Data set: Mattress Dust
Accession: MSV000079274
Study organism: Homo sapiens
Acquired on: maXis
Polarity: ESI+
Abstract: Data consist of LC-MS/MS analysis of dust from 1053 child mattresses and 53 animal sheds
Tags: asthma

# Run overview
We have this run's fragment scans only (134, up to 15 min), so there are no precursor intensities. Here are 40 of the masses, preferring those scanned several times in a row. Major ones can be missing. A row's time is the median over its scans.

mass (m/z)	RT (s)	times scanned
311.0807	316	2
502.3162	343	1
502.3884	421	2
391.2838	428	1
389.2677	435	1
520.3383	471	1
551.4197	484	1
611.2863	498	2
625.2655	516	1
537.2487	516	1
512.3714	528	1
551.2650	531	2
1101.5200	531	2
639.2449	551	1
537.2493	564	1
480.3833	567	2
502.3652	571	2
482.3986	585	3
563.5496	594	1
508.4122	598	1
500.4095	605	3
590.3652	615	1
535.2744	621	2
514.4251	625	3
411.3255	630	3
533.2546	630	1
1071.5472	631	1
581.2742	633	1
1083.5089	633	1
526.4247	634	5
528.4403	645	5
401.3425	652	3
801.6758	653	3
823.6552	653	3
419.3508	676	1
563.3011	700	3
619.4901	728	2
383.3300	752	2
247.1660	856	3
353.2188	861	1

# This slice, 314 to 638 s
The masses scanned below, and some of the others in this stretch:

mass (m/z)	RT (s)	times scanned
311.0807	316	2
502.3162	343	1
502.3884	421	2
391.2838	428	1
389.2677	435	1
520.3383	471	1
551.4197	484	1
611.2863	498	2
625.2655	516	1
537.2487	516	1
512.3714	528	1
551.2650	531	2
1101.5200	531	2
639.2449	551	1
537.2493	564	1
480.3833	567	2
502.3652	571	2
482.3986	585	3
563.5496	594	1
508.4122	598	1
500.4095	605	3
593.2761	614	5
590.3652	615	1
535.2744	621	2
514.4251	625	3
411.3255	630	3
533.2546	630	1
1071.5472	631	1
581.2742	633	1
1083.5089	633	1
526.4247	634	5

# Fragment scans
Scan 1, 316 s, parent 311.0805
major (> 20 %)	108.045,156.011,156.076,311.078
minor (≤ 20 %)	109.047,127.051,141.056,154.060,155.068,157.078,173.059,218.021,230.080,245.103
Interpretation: [M+H]+ of C12H14N4O4S, probably Sulfadimethoxine, COc1cc(NS(=O)(=O)c2ccc(N)cc2)nc(OC)n1.
Assigned peaks:
  108.045: C6H6NO+
  127.051: C5H7N2O2+
  154.060: C6H8N3O2+ (*Nc1cc(OC)nc(OC)n1)
  156.011: C6H6NO2S+ (*S(=O)(=O)c1ccc(N)cc1)
  156.076: C6H10N3O2+ (*Nc1cc(OC)nc(OC)n1)
  245.103: C12H13N4O2+ loss of H2O2S
  311.078: C12H15N4O4S+ precursor
Possible structures for C12H14N4O4S [M+H]+ (probability):
  Sulfadimethoxine, COc1cc(NS(=O)(=O)c2ccc(N)cc2)nc(OC)n1: 0.78
  sulphamoprine, COc1cc(OC)nc(NS(=O)(=O)c2ccc(N)cc2)n1: 0.09
  Sulfadoxine, COc1ncnc(NS(=O)(=O)c2ccc(N)cc2)c1OC: 0.05
  something else: 0.08

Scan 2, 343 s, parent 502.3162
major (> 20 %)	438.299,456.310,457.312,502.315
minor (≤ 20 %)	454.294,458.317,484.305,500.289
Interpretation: Composition C29H44NO6+; not identified further.
Assigned peaks:
  438.299: C28H40NO3+ loss of CH2O2 + H2O
  454.294: C28H40NO4+ loss of CH4O2
  456.310: C28H42NO4+ loss of CH2O2
  484.305: C29H42NO5+ loss of H2O
  502.315: C29H44NO6+ precursor

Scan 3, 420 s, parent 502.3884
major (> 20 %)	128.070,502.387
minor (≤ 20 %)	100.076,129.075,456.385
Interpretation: Tentative composition C31H52NO4+.
Assigned peaks:
  100.076: C5H10NO+
  128.070: C6H10NO2+
  456.385: C30H50NO2+ loss of CH2O2
  502.387: C31H52NO4+ precursor

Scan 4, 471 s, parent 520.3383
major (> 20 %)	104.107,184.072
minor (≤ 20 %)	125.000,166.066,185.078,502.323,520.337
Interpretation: Lipid: LPC 18:2 (C26H50NO7P, [M+H]+). The chain is known only by its carbons and double bonds.
Assigned peaks:
  104.107: C5H14NO+
  125.000: C2H6O4P+
  166.066: C12H8N+
  184.072: C5H15NO4P+
  502.323: C26H49NO6P+ loss of H2O
  520.337: C26H51NO7P+ precursor

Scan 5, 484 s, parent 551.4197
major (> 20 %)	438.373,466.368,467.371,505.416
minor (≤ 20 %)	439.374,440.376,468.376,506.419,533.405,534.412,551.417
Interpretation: Formula candidates: C35H55N2O3+ 0.62. Top candidate: [M+H]+ of C35H54N2O3. Under C35H55N2O3+: peaks explained: 533.405 C35H53N2O2+, 505.416 C34H53N2O+, 466.368 C31H48NO2+, 438.373 C30H48NO+. Mass differences fit CH2O2 to 505.416.

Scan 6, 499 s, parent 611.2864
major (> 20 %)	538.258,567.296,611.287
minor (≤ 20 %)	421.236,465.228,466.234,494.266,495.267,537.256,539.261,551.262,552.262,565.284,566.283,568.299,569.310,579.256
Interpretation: C35H39N4O6+; most likely C35H38N4O6 as [M+H]+. No structure assigned.
Assigned peaks:
  465.228: C29H29N4O2+
  538.258: C34H36NO5+ loss of CH3N3O
  551.262: C33H35N4O4+ loss of C2H4O2
  565.284: C34H37N4O4+ loss of CH2O2
  567.296: C34H39N4O4+ loss of CO2
  579.256: C34H35N4O5+ loss of CH4O
  611.287: C35H39N4O6+ precursor

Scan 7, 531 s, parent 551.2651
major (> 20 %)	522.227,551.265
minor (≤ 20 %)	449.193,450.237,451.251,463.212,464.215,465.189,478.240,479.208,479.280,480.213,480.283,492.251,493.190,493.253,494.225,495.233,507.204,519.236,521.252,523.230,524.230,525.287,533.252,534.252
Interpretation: C33H35N4O4+; most likely C33H34N4O4 as [M+H]+. No structure assigned.
Assigned peaks:
  449.193: C28H25N4O2+
  451.251: C29H31N4O+
  463.212: C29H27N4O2+ loss of C4H8O2
  478.240: C32H32NO3+ loss of CH3N3O
  479.208: C29H27N4O3+ loss of C4H8O
  479.280: C31H35N4O+ loss of C2O3
  493.190: C29H25N4O4+ loss of C4H10
  493.253: C32H33N2O3+ loss of CH2N2O
  507.204: C30H27N4O4+ loss of C3H8
  521.252: C32H33N4O3+ loss of CH2O
  523.230: C31H31N4O4+ loss of C2H4
  533.252: C33H33N4O3+ loss of H2O
  551.265: C33H35N4O4+ precursor
Possible structures for C33H34N4O4 [M+H]+ (probability):
  CCCC1=C(C)c2cc3nc(cc4[nH]c(cc5[nH]c6c(c1n2)C(=O)OC(=O)c6c5C)C(CC)C4C)C(C(C)=O)=C3C: 0.20
  CCC1=C(C)C2=NC1=CC1=NC3=C(C(=O)OC(=O)C3=C1C)C1=NC(=CC3=NC(=C2)C(CC)=C3C)C(C)C1CCCO (in silico): 0.05
  something else: 0.75

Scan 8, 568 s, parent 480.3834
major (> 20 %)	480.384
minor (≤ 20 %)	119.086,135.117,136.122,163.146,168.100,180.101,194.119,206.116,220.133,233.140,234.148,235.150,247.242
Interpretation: Formula candidates: C32H50NO2+ 0.80. Under C32H50NO2+: fragment formulas: 247.242 C18H31+, 234.148 C14H20NO2+, 220.133 C13H18NO2+, 206.116 C12H16NO2+, 194.119 C11H16NO2+, 180.101 C10H14NO2+, 168.100 C9H14NO2+, 135.117 C10H15+, 119.086 C9H11+.

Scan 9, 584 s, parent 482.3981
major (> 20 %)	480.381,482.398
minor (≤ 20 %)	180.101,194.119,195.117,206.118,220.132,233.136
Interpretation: Formula candidates: C32H52NO2+ 0.79. Top candidate: [M+H]+ of C32H51NO2. Under C32H52NO2+: peaks explained: 206.118 C12H16NO2+, 194.119 C11H16NO2+, 180.101 C10H14NO2+.

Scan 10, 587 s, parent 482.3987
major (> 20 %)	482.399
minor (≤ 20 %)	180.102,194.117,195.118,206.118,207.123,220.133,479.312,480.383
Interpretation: Formula candidates: C32H52NO2+ 0.77. Top candidate: [M+H]+ of C32H51NO2. Under C32H52NO2+: assigned product ions: 220.133 C13H18NO2+, 206.118 C12H16NO2+, 194.117 C11H16NO2+, 180.102 C10H14NO2+.

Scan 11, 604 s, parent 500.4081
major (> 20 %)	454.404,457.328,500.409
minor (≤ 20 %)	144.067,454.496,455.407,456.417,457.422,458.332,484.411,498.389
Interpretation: Mass differences fit CO2 to 456.417, CH2O2 to 454.404.

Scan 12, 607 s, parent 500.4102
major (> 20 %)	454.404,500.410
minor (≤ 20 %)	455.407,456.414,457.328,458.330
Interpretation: Level 4: C32H53NO3 | [M+H]+.
Assigned peaks:
  454.404: C31H52NO+ loss of CH2O2
  456.414: C31H54NO+ loss of CO2
  500.410: C32H54NO3+ precursor

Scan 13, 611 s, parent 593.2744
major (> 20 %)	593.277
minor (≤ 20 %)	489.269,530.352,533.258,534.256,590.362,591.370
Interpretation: Tentative composition C32H42NaO9+. This scan alone may not settle the call.

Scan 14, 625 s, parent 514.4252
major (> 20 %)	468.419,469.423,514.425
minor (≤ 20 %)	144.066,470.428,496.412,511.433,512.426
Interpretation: C33H56NO3+ fits the precursor's mass; [M+H]+ of C33H55NO3. Structure not assigned.
Assigned peaks:
  468.419: C32H54NO+ loss of CH2O2
  514.425: C33H56NO3+ precursor

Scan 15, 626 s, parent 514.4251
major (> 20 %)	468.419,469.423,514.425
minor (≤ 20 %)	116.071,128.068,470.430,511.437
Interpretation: Formula only (level 4): C33H55NO3, [M+H]+.
Assigned peaks:
  468.419: C32H54NO+ loss of CH2O2
  470.430: C32H56NO+ loss of CO2
  514.425: C33H56NO3+ precursor

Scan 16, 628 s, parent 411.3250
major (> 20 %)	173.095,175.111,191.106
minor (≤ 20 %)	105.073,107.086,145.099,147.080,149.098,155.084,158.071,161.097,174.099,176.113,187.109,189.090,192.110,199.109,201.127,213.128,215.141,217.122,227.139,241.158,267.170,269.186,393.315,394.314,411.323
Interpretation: C28H43O2+; most likely C28H42O2 as [M+H]+. No structure assigned. Likely class: Steroids and steroid derivatives.
Assigned peaks:
  147.080: C10H11O+
  173.095: C12H13O+
  175.111: C12H15O+
  189.090: C12H13O2+
  191.106: C12H15O2+
  199.109: C14H15O+
  213.128: C15H17O+
  215.141: C15H19O+
  393.315: C28H41O+ loss of H2O
  411.323: C28H43O2+ precursor
Possible structures (probability):
  C=C(CCC(C)C1CCC2C3=C(CCC21C)C1(C)CCC(O)CC1=CC3=O)C(C)C as [M+H]+ (in silico): 0.18
  Ergosterol peroxide, CC(C)C(C)C=CC(C)C1CCC2C1(C)CCC1C23C=CC2(CC(O)CCC12C)OO3 as [M+H-H2O]+: 0.13
  something else: 0.69

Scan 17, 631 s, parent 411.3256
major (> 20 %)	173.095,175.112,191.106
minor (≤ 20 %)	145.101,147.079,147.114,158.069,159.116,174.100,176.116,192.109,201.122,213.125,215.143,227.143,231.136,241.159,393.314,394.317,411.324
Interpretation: Composition C28H43O2+; not identified further. Likely class: Steroids and steroid derivatives.
Assigned peaks:
  145.101: C11H13+
  147.079: C10H11O+
  159.116: C12H15+
  173.095: C12H13O+
  175.112: C12H15O+
  191.106: C12H15O2+
  213.125: C15H17O+
  215.143: C15H19O+
  227.143: C16H19O+
  231.136: C15H19O2+
  241.159: C17H21O+
  393.314: C28H41O+ loss of H2O
  411.324: C28H43O2+ precursor

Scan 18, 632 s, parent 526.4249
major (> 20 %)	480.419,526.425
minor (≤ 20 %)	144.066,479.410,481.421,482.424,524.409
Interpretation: Formula candidates: C34H56NO3+ 0.67. Top candidate: [M+H]+ of C34H55NO3. Under C34H56NO3+: fragments: 480.419 C33H54NO+, 144.066 C6H10NO3+. Mass differences fit CH2O2 to 480.419.

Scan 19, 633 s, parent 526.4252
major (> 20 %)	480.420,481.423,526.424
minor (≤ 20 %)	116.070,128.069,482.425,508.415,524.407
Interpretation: Formula candidates: C29H56N3O5+ 0.11. Mass differences fit CH2O2 to 480.420.

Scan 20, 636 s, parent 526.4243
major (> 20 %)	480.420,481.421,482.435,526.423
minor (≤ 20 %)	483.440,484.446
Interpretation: Mass differences fit CO2 to 482.435, CH2O2 to 480.420.

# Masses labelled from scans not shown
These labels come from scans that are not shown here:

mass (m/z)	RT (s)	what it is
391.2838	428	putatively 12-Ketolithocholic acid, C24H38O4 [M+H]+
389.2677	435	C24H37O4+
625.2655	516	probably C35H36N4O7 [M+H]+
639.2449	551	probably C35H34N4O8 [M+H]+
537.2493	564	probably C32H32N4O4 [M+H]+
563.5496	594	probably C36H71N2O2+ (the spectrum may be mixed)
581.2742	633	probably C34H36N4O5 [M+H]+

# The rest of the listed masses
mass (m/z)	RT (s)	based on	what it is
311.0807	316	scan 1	likely Sulfadimethoxine, C12H14N4O4S [M+H]+, often an added standard
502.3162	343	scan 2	C29H44NO6+
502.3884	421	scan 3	tentatively C31H52NO4+
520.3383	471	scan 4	LPC 18:2, C26H50NO7P [M+H]+
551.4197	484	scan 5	unassigned
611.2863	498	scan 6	probably C35H38N4O6 [M+H]+
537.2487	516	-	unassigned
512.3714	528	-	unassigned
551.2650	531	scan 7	probably C33H34N4O4 [M+H]+
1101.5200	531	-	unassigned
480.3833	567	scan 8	unassigned
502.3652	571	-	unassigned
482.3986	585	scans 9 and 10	unassigned
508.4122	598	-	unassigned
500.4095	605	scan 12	probably C32H53NO3 [M+H]+
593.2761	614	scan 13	tentatively C32H42NaO9+
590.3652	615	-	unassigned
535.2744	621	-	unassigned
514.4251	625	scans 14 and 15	probably C33H55NO3 [M+H]+
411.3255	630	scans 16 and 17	probably C28H42O2 [M+H]+
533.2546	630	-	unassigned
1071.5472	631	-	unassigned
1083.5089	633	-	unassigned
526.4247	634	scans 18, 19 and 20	unassigned